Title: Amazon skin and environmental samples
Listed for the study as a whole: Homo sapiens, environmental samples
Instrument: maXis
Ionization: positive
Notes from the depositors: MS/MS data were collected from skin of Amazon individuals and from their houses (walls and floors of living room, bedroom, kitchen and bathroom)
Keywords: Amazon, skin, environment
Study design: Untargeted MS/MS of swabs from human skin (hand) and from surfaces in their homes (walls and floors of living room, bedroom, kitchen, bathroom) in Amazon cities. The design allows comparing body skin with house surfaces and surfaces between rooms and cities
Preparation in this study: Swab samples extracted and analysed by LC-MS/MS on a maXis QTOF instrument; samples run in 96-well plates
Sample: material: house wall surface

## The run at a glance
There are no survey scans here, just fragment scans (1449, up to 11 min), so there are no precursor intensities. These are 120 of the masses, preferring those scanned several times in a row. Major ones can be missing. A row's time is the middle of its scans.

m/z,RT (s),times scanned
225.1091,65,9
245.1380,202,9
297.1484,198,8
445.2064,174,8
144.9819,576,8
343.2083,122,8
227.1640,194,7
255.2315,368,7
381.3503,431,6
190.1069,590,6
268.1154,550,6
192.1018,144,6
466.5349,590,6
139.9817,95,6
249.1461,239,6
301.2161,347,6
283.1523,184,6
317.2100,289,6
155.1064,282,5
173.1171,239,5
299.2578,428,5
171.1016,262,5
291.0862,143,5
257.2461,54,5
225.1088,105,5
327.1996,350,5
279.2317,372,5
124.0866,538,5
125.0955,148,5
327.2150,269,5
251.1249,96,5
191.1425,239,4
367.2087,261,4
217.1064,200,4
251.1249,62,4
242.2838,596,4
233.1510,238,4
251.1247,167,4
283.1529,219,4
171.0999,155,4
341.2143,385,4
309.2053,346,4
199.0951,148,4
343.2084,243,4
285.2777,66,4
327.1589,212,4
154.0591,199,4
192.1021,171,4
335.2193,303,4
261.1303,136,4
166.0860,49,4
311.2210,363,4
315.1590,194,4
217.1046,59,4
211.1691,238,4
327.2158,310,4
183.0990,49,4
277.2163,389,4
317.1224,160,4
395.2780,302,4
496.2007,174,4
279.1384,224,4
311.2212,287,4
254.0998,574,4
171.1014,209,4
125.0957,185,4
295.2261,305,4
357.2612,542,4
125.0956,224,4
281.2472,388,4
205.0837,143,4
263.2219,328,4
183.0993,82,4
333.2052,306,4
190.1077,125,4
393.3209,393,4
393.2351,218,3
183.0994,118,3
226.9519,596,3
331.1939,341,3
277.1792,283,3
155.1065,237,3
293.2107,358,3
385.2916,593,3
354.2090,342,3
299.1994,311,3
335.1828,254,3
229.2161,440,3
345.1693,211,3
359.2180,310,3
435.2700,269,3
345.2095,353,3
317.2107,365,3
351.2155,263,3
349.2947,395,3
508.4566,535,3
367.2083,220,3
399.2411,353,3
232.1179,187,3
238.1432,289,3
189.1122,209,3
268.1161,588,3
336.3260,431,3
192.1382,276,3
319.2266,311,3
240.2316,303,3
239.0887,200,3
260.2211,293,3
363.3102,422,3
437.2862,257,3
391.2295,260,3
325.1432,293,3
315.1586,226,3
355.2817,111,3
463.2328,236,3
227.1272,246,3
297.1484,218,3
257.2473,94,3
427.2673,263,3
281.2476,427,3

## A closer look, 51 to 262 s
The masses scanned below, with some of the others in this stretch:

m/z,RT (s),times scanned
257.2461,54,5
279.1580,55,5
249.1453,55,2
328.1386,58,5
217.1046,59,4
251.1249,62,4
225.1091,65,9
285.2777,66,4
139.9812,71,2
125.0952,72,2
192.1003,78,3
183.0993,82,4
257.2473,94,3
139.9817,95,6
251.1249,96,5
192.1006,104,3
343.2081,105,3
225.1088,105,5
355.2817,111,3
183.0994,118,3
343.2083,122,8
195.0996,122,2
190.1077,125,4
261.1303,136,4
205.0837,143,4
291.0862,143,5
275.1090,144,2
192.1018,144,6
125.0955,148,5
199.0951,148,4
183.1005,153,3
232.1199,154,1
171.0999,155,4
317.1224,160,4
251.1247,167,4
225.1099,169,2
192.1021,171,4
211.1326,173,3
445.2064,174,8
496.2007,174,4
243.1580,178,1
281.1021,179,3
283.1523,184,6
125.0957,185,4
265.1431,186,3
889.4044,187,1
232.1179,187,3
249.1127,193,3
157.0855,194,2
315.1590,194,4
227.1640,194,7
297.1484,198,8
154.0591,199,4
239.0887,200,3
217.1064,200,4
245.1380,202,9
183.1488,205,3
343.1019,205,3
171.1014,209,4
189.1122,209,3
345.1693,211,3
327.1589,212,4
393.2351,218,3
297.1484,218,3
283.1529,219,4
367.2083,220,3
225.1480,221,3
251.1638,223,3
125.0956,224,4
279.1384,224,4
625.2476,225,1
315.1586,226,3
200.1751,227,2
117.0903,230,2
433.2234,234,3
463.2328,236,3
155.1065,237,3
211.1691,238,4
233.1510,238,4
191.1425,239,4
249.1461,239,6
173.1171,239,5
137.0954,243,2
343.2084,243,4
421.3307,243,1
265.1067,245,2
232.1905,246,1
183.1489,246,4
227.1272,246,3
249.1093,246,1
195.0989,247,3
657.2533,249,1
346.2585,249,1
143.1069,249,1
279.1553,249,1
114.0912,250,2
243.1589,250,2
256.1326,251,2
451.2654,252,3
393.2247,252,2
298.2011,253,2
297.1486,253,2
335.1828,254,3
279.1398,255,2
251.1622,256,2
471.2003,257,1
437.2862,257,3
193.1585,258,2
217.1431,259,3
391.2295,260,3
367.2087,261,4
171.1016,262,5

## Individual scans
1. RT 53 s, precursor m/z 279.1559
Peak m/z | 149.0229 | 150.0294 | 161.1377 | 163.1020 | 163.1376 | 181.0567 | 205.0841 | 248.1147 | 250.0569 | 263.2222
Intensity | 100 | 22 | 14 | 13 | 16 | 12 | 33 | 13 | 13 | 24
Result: Ion formula probably C14H24NaO4+. A better scan would help confirm this. Much of the strong signal is not assigned to this ion.

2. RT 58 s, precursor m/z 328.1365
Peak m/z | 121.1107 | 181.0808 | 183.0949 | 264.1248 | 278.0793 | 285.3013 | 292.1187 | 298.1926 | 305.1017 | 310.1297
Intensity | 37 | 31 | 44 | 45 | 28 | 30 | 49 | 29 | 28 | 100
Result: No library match. Formula: undetermined.

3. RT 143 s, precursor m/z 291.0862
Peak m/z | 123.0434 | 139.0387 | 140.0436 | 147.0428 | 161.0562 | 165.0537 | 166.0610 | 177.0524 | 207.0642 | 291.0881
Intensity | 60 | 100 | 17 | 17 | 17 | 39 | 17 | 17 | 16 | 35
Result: Composition C15H15O6+; not identified further. Estimated probability 1.00.
Fragment ions:
  123.0434: C7H7O2+
  139.0387: C7H7O3+
  165.0537: C9H9O3+
  207.0642: C11H11O4+ (loss of C4H4O2)
  291.0881: precursor
Possible structures for C15H14O6 [M+H]+ (probability):
  epicatechin, Oc1cc(O)c2c(c1)OC(c1ccc(O)c(O)c1)C(O)C2 0.24
  3`,4,4`,5,7-Pentahydroxyflavan, Oc1cc(O)c2c(c1)OC(c1ccc(O)c(O)c1)CC2O 0.05
  2-(2,3-dihydroxyphenyl)-3,4-dihydro-2H-chromene-3,5,7-triol, Oc1cc(O)c2c(c1)OC(c1cccc(O)c1O)C(O)C2 0.04
  not listed 0.67

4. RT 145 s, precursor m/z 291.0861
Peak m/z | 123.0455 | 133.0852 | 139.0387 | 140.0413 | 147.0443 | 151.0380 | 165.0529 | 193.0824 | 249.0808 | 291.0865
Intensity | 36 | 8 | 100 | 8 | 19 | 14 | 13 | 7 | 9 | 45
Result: Composition C15H15O6+; not identified further. Estimated probability 1.00. Class: Flavonoids.
Fragment ions:
  139.0387: C7H7O3+
  147.0443: C9H7O2+
  151.0380: C8H7O3+
  291.0865: precursor
Possible structures for C15H14O6 [M+H]+ (probability):
  epicatechin, Oc1cc(O)c2c(c1)OC(c1ccc(O)c(O)c1)C(O)C2 0.24
  3`,4,4`,5,7-Pentahydroxyflavan, Oc1cc(O)c2c(c1)OC(c1ccc(O)c(O)c1)CC2O 0.07
  not listed 0.69

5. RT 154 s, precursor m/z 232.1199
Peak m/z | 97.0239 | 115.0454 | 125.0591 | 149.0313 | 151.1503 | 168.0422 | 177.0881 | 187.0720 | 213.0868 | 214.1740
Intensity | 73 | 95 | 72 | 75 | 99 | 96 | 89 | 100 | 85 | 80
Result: Ion formula probably C10H18NO5+. A better scan would help confirm this. Much of the strong signal is not assigned to this ion.

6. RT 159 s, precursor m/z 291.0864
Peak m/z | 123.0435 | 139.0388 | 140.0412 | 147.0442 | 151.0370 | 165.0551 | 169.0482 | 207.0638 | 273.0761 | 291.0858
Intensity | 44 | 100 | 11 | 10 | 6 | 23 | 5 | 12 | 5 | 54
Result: Putatively epicatechin (C15H14O6, [M+H]+): Oc1cc(O)c2c(c1)OC(c1ccc(O)c(O)c1)C(O)C2 The isomer 3`,4,4`,5,7-Pentahydroxyflavan (Oc1cc(O)c2c(c1)OC(c1ccc(O)c(O)c1)CC2O) fits about as well.
Fragment ions:
  123.0435: C7H7O2+
  139.0388: C7H7O3+
  147.0442: C9H7O2+
  165.0551: C9H9O3+
  273.0761: C15H13O5+ (loss of H2O)
  291.0858: precursor

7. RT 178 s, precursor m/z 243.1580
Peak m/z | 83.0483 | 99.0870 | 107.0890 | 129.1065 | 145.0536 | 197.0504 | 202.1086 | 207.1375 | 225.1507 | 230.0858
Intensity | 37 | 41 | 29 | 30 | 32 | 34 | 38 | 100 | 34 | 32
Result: Ion formula probably C13H23O4+. A better scan would help confirm this. Much of the strong signal is not assigned to this ion.

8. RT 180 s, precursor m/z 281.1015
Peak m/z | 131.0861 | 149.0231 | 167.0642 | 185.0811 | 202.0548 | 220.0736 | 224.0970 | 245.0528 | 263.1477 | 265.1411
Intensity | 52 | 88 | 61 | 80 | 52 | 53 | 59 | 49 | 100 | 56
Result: Ion formula probably C14H17O6+. A better scan would help confirm this. Much of the strong signal is not assigned to this ion.

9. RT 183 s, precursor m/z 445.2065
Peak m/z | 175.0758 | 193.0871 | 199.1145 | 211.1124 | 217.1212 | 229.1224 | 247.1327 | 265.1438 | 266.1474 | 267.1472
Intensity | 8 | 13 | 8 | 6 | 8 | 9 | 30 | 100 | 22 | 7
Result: C21H32O10, [M+H]+: CC(C=CC1(O)C2(C)COC1(C)CC(OC1OC(CO)C(O)C(O)C1O)C2)=CC(=O)O or an isomer (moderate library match). Class: Lipids and lipid-like molecules / Prenol lipids.
Fragment ions:
  175.0758: C11H11O2+
  193.0871: C11H13O3+
  211.1124: C15H15O+
  217.1212: C14H17O2+
  229.1224: C15H17O2+
  247.1327: C15H19O3+
  265.1438: C15H21O4+

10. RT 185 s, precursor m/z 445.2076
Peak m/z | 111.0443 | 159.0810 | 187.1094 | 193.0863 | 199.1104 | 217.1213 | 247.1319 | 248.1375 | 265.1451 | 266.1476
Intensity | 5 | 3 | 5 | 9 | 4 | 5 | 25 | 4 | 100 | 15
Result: Level 3: C21H32O10 | [M+H]+ | CC(C=CC1(O)C2(C)COC1(C)CC(OC1OC(CO)C(O)C(O)C1O)C2)=CC(=O)O or isomer.
Fragment ions:
  111.0443: C6H7O2+
  193.0863: C11H13O3+
  217.1213: C14H17O2+
  247.1319: C15H19O3+
  265.1451: C15H21O4+

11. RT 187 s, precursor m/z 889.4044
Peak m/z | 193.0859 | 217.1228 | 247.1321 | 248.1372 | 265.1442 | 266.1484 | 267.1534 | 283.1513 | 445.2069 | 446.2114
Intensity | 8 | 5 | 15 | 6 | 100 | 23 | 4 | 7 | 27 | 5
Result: Ion formula probably C42H65O20+. Estimated probability 0.68.
Fragment ions:
  193.0859: C11H13O3+
  217.1228: C14H17O2+
  247.1321: C15H19O3+
  265.1442: C15H21O4+
  445.2069: C21H33O10+

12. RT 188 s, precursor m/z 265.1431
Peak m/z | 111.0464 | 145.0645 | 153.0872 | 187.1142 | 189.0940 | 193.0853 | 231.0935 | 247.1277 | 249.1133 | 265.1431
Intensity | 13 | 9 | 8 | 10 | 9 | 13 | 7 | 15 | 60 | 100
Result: Composition C15H21O4+; not identified further. Estimated probability 0.96.
Fragment ions:
  145.0645: C10H9O+
  193.0853: C11H13O3+ (loss of C4H8O)
  249.1133: C14H17O4+ (loss of CH4)
  265.1431: precursor
Possible structures for C15H20O4 [M+H]+ (probability):
  Coronopilin, C=C1C(=O)OC2C1CCC(C)C1(O)CCC(=O)C21C 0.13
  Michelenolide, C=C1C(=O)OC2C1CCC1(C)OC1CCC1(C)OC21 0.09
  not listed 0.78

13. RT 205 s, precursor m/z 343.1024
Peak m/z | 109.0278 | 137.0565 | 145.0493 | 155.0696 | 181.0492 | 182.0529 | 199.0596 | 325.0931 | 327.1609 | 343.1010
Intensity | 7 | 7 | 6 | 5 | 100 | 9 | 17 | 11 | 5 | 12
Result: Composition C15H19O9+; not identified further. Estimated probability 0.99.
Fragment ions:
  109.0278: C6H5O2+
  145.0493: C6H9O4+
  155.0696: C8H11O3+
  181.0492: C9H9O4+
  199.0596: C9H11O5+
  325.0931: C15H17O8+ (loss of H2O)
  343.1010: precursor

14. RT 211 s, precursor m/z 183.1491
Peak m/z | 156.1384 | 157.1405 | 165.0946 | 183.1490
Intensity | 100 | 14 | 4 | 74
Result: Likely formula C10H18N2O ([M+H]+, ion C10H19N2O+). Estimated probability 0.98.
Fragment ions:
  156.1384: C9H18NO+ (loss of HCN)
  183.1490: precursor

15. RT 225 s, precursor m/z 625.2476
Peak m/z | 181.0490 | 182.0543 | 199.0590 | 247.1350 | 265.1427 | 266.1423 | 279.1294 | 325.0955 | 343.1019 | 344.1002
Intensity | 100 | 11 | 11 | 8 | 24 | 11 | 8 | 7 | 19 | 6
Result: Ion formula probably C30H41O14+. A better scan would help confirm this. Estimated probability 0.64.
Fragment ions:
  181.0490: C9H9O4+
  199.0590: C9H11O5+
  265.1427: C15H21O4+
  343.1019: C15H19O9+

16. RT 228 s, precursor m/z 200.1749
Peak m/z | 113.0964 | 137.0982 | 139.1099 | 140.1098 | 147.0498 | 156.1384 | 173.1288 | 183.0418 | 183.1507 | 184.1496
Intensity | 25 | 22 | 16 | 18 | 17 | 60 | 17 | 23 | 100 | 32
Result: Ion formula probably C10H22N3O+. A better scan would help confirm this.

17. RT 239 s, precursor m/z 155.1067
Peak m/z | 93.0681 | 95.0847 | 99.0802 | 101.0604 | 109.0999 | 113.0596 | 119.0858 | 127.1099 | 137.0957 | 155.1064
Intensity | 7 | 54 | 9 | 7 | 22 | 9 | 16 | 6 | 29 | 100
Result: Likely formula C9H14O2 ([M+H]+, ion C9H15O2+). Estimated probability 0.90.
Fragment ions:
  95.0847: C7H11+ (loss of C2H4O2)
  99.0802: C6H11O+ (loss of C3H4O)
  101.0604: C5H9O2+ (loss of C4H6)
  113.0596: C6H9O2+ (loss of C3H6)
  119.0858: C9H11+ (loss of 2 H2O)
  137.0957: C9H13O+ (loss of H2O)
  155.1064: precursor
Possible structures for C9H14O2 [M+H]+ (probability):
  5-pent-1-enyloxolan-2-one, CCCC=CC1CCC(=O)O1 0.14
  5-(3-methylbut-1-enyl)oxolan-2-one, CC(C)C=CC1CCC(=O)O1 0.04
  not listed 0.82

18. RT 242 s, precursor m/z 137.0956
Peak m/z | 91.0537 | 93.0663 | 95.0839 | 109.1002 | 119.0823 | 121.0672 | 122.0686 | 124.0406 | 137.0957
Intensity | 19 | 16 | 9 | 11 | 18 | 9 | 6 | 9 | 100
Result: Ion formula probably C9H13O+. A better scan would help confirm this.

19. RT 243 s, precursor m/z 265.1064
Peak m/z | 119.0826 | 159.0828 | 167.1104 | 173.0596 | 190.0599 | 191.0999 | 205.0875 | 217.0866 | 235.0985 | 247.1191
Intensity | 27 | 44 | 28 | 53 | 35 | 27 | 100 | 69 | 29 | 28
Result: Ion formula probably C14H17O5+. A better scan would help confirm this. Much of the strong signal is not assigned to this ion.

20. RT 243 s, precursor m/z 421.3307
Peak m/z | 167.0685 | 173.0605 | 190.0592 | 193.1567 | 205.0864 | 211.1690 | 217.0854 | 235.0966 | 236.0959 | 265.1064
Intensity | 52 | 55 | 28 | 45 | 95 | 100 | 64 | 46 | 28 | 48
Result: Ion formula probably C26H45O4+. Much of the strong signal is not assigned to this ion.

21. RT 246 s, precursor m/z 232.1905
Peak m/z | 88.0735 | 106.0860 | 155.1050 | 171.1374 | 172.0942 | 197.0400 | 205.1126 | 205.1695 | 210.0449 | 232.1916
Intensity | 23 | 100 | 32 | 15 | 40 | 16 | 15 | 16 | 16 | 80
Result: Ion formula probably C12H26NO3+. Much of the strong signal is not assigned to this ion.

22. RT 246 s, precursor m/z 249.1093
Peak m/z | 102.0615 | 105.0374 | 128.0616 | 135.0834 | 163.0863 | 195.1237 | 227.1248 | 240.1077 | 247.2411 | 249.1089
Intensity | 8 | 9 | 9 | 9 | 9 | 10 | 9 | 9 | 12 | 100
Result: Ion formula probably C12H18NaO4+. This ion alone may not settle the call.

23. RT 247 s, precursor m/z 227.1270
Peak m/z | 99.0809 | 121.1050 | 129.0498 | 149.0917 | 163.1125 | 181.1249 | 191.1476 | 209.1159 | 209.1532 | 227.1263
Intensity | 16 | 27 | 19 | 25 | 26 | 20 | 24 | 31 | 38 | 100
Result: Composition C12H19O4+; not identified further. A better scan would help confirm this. Much of the strong signal is not assigned to this ion.

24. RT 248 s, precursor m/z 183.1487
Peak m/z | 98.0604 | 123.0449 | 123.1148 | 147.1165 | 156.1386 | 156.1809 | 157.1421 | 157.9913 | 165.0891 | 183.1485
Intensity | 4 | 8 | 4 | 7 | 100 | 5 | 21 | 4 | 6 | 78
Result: Likely formula C10H18N2O ([M+H]+, ion C10H19N2O+). A better scan would help confirm this. Estimated probability 0.87.
Fragment ions:
  98.0604: C5H8NO+ (loss of C5H11N)
  156.1386: C9H18NO+ (loss of HCN)
  183.1485: precursor

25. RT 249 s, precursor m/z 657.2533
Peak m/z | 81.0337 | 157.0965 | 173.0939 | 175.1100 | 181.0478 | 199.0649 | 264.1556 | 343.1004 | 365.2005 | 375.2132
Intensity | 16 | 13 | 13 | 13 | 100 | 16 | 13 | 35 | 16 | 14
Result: Ion formula probably C34H41O13+. A better scan would help confirm this.

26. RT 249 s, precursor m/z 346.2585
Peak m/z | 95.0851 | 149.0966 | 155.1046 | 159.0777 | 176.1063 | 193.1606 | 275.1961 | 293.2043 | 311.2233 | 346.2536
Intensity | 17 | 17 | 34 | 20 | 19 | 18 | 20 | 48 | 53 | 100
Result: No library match. Formula: undetermined. Small ions: 95.0851 C7H11+.

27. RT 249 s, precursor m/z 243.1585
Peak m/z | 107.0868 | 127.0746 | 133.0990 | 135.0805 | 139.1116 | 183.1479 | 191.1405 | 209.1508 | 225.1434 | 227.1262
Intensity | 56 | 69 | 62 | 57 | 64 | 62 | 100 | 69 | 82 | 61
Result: Ion formula probably C13H23O4+. A better scan would help confirm this. Much of the strong signal is not assigned to this ion.

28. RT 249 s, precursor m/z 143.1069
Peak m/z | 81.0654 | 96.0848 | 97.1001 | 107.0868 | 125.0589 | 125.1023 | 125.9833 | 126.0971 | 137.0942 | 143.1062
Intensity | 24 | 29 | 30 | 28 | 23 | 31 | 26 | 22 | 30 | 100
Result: Likely formula C8H14O2 ([M+H]+, ion C8H15O2+). Much of the strong signal is not assigned to this ion.

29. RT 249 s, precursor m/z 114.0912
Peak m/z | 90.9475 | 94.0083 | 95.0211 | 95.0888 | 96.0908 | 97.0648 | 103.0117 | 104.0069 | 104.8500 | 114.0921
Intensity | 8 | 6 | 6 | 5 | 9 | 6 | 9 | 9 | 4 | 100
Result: Ion formula probably C6H12NO+.

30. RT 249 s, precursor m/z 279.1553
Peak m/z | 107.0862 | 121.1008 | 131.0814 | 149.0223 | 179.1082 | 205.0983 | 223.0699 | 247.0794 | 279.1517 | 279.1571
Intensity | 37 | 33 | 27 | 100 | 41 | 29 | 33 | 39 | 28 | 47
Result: Ion formula probably C14H24NaO4+. A better scan would help confirm this. Much of the strong signal is not assigned to this ion.

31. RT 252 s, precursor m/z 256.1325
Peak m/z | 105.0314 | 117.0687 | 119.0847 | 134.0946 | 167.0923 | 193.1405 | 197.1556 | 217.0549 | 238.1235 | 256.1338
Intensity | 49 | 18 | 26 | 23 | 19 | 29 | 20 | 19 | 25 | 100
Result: Ion formula probably C16H18NO2+. A better scan would help confirm this. Much of the strong signal is not assigned to this ion.

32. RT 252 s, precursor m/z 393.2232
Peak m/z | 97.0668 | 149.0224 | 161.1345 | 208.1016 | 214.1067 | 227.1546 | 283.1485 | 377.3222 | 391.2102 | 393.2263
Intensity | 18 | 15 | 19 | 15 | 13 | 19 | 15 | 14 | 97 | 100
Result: Ion formula probably C20H34NaO6+. A better scan would help confirm this. Much of the strong signal is not assigned to this ion.

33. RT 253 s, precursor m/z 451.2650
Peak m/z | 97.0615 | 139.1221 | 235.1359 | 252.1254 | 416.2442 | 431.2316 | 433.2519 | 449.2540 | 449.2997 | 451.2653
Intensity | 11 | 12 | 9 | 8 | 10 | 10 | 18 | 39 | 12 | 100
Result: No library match. Formula: undetermined. Neutral losses: H2O to 433.2519.

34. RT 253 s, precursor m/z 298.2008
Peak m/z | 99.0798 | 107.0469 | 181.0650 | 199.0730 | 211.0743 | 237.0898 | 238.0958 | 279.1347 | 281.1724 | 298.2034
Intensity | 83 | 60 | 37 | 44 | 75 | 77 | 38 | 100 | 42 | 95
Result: Ion formula probably C16H28NO4+. Much of the strong signal is not assigned to this ion.

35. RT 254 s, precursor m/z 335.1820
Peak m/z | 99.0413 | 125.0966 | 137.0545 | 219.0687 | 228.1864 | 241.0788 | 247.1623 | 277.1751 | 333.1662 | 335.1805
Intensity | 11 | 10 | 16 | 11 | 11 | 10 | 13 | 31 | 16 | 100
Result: Ion formula probably C17H28NaO5+. A better scan would help confirm this.

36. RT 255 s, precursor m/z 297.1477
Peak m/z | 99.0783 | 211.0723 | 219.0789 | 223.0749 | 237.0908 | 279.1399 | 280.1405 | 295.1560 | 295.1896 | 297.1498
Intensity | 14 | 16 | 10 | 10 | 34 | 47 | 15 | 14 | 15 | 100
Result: Ion formula probably C19H21O3+.

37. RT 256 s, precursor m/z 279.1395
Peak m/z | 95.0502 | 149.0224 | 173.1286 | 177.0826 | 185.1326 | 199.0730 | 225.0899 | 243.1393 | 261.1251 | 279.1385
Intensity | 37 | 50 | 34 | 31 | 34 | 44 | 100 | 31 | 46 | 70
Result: Ion formula probably C19H19O2+. A better scan would help confirm this. Much of the strong signal is not assigned to this ion.

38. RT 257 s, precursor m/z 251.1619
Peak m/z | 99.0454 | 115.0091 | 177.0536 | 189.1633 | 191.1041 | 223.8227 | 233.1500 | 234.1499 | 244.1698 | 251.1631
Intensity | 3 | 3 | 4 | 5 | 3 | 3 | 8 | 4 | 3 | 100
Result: Ion formula probably C13H24NaO3+.

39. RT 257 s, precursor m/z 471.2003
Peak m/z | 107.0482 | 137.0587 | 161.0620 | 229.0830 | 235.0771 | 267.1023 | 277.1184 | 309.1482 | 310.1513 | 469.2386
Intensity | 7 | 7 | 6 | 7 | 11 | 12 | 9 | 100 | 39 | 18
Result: Ion formula probably C26H31O8+. A better scan would help confirm this. Estimated probability 0.70.
Fragment ions:
  107.0482: C7H7O+
  137.0587: C8H9O2+
  267.1023: C17H15O3+
  309.1482: C20H21O3+

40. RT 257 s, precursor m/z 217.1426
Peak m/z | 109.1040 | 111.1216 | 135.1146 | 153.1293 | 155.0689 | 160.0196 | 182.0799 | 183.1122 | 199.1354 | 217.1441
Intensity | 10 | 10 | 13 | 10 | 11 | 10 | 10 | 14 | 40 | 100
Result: Composition C11H21O4+; not identified further. A better scan would help confirm this.

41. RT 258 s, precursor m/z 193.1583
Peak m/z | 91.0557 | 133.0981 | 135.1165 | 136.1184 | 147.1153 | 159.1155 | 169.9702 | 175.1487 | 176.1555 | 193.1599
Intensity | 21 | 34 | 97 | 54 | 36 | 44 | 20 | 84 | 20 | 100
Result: Composition C13H21O+; not identified further.

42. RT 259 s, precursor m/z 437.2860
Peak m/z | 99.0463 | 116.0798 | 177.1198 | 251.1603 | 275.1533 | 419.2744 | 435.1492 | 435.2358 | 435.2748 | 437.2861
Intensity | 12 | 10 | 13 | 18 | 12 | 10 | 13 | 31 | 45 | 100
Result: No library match. Formula: undetermined. Neutral losses: H2O to 419.2744.

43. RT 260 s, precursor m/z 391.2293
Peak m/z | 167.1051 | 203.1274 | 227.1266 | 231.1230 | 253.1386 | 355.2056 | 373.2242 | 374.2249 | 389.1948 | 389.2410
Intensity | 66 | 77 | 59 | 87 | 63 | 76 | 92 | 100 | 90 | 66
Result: Ion formula probably C20H33F2O5+. A better scan would help confirm this.

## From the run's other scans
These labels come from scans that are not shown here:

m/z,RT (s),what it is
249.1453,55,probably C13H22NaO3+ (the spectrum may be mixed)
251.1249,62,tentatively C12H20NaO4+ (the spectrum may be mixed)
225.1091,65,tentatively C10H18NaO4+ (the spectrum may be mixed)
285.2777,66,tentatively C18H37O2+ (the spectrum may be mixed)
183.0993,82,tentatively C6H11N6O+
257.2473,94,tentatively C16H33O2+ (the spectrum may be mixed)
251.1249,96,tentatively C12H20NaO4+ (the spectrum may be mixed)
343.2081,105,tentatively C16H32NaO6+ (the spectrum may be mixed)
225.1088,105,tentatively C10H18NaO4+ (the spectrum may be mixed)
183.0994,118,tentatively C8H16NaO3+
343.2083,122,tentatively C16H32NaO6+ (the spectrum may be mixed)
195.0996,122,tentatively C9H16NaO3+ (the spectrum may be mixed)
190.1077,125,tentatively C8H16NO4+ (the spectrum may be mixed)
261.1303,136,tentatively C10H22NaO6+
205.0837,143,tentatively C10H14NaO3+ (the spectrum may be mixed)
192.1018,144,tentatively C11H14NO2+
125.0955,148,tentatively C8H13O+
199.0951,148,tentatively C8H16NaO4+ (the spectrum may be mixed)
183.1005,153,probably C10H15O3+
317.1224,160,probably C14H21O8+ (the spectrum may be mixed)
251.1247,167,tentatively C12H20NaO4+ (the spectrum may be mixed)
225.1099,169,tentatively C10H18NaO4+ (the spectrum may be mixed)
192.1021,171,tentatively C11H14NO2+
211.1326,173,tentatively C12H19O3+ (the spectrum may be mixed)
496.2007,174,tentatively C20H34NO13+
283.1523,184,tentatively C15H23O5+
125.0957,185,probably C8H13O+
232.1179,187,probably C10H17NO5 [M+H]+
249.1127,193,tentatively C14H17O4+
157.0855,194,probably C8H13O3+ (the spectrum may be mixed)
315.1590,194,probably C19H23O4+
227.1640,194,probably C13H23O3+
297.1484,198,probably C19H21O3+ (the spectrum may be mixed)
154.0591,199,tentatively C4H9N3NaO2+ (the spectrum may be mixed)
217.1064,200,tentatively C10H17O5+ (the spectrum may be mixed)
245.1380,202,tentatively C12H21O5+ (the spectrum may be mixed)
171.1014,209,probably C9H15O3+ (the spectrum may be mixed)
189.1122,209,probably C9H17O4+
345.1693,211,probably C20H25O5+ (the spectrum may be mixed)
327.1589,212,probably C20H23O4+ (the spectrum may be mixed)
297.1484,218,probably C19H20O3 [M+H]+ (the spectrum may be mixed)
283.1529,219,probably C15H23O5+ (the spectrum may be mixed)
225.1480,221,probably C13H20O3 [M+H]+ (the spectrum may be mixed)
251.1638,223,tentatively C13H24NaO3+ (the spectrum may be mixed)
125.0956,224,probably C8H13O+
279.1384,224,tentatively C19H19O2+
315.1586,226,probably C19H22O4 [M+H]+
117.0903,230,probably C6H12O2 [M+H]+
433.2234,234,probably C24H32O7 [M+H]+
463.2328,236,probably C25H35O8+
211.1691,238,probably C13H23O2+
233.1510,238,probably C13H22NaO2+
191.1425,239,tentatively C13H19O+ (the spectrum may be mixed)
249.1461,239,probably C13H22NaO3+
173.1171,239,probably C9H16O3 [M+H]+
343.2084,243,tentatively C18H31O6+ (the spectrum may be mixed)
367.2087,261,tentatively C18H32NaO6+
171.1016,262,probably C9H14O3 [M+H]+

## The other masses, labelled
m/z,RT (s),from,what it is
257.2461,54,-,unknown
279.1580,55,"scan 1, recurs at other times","tentatively C14H24NaO4+ (the spectrum may be mixed) (perhaps background, or a peak's tail)"
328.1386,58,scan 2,unknown
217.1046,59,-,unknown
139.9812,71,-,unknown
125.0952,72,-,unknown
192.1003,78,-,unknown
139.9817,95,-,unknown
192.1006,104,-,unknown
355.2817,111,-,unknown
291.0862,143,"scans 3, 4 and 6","putatively epicatechin or an isomer, C15H14O6 [M+H]+"
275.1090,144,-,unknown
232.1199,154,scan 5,tentatively C10H18NO5+ (the spectrum may be mixed)
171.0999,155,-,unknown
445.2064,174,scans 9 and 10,"tentatively CC(C=CC1(O)C2(C)COC1(C)CC(OC1OC(CO)C(O)C(O)C1O)C2)=CC(=O)O or an isomer, C21H32O10 [M+H]+"
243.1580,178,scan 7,tentatively C13H23O4+ (the spectrum may be mixed)
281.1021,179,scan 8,tentatively C14H17O6+ (the spectrum may be mixed)
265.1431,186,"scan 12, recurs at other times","C15H21O4+ (perhaps background, or a peak's tail)"
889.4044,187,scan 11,tentatively C42H65O20+
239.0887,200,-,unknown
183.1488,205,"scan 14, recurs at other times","probably C10H18N2O [M+H]+ (perhaps background, or a peak's tail)"
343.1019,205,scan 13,C15H19O9+
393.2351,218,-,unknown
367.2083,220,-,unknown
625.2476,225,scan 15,tentatively C30H41O14+
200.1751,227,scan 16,tentatively C10H22N3O+
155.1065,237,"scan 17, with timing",probably [M+H-H2O]+ of the molecule that gives 173.1171 (C9H16O3)
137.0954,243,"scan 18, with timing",probably [M+H-2H2O]+ of the molecule that gives 173.1171 (C9H16O3)
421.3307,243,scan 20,tentatively C26H45O4+ (the spectrum may be mixed)
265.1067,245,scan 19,tentatively C14H17O5+ (the spectrum may be mixed)
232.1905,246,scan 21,tentatively C12H26NO3+ (the spectrum may be mixed)
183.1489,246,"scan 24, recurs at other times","probably C10H18N2O [M+H]+ (perhaps background, or a peak's tail)"
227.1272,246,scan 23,probably C12H19O4+ (the spectrum may be mixed)
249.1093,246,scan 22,tentatively C12H18NaO4+
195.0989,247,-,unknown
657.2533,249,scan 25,tentatively C34H41O13+
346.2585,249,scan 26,unknown
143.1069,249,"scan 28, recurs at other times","probably C8H14O2 [M+H]+ (the spectrum may be mixed) (perhaps background, or a peak's tail)"
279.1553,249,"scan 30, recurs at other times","tentatively C14H24NaO4+ (the spectrum may be mixed) (perhaps background, or a peak's tail)"
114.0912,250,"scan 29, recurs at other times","tentatively C6H12NO+ (perhaps background, or a peak's tail)"
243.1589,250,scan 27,tentatively C13H23O4+ (the spectrum may be mixed)
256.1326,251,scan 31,tentatively C16H18NO2+ (the spectrum may be mixed)
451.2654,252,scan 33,unknown
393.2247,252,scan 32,tentatively C20H34NaO6+ (the spectrum may be mixed)
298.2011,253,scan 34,tentatively C16H28NO4+ (the spectrum may be mixed)
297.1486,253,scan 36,tentatively C19H21O3+
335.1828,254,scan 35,tentatively C17H28NaO5+
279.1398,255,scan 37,tentatively C19H19O2+ (the spectrum may be mixed)
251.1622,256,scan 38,tentatively C13H24NaO3+
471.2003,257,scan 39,tentatively C26H31O8+
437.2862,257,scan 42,unknown
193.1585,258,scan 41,probably C13H21O+
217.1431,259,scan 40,probably C11H21O4+
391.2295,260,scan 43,tentatively C20H33F2O5+

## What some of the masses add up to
- At 239 s, 3 masses probably come from one molecule, C9H16O3: 173.1171 [M+H]+, 155.1065 [M+H-H2O]+ and 137.0954 [M+H-2H2O]+.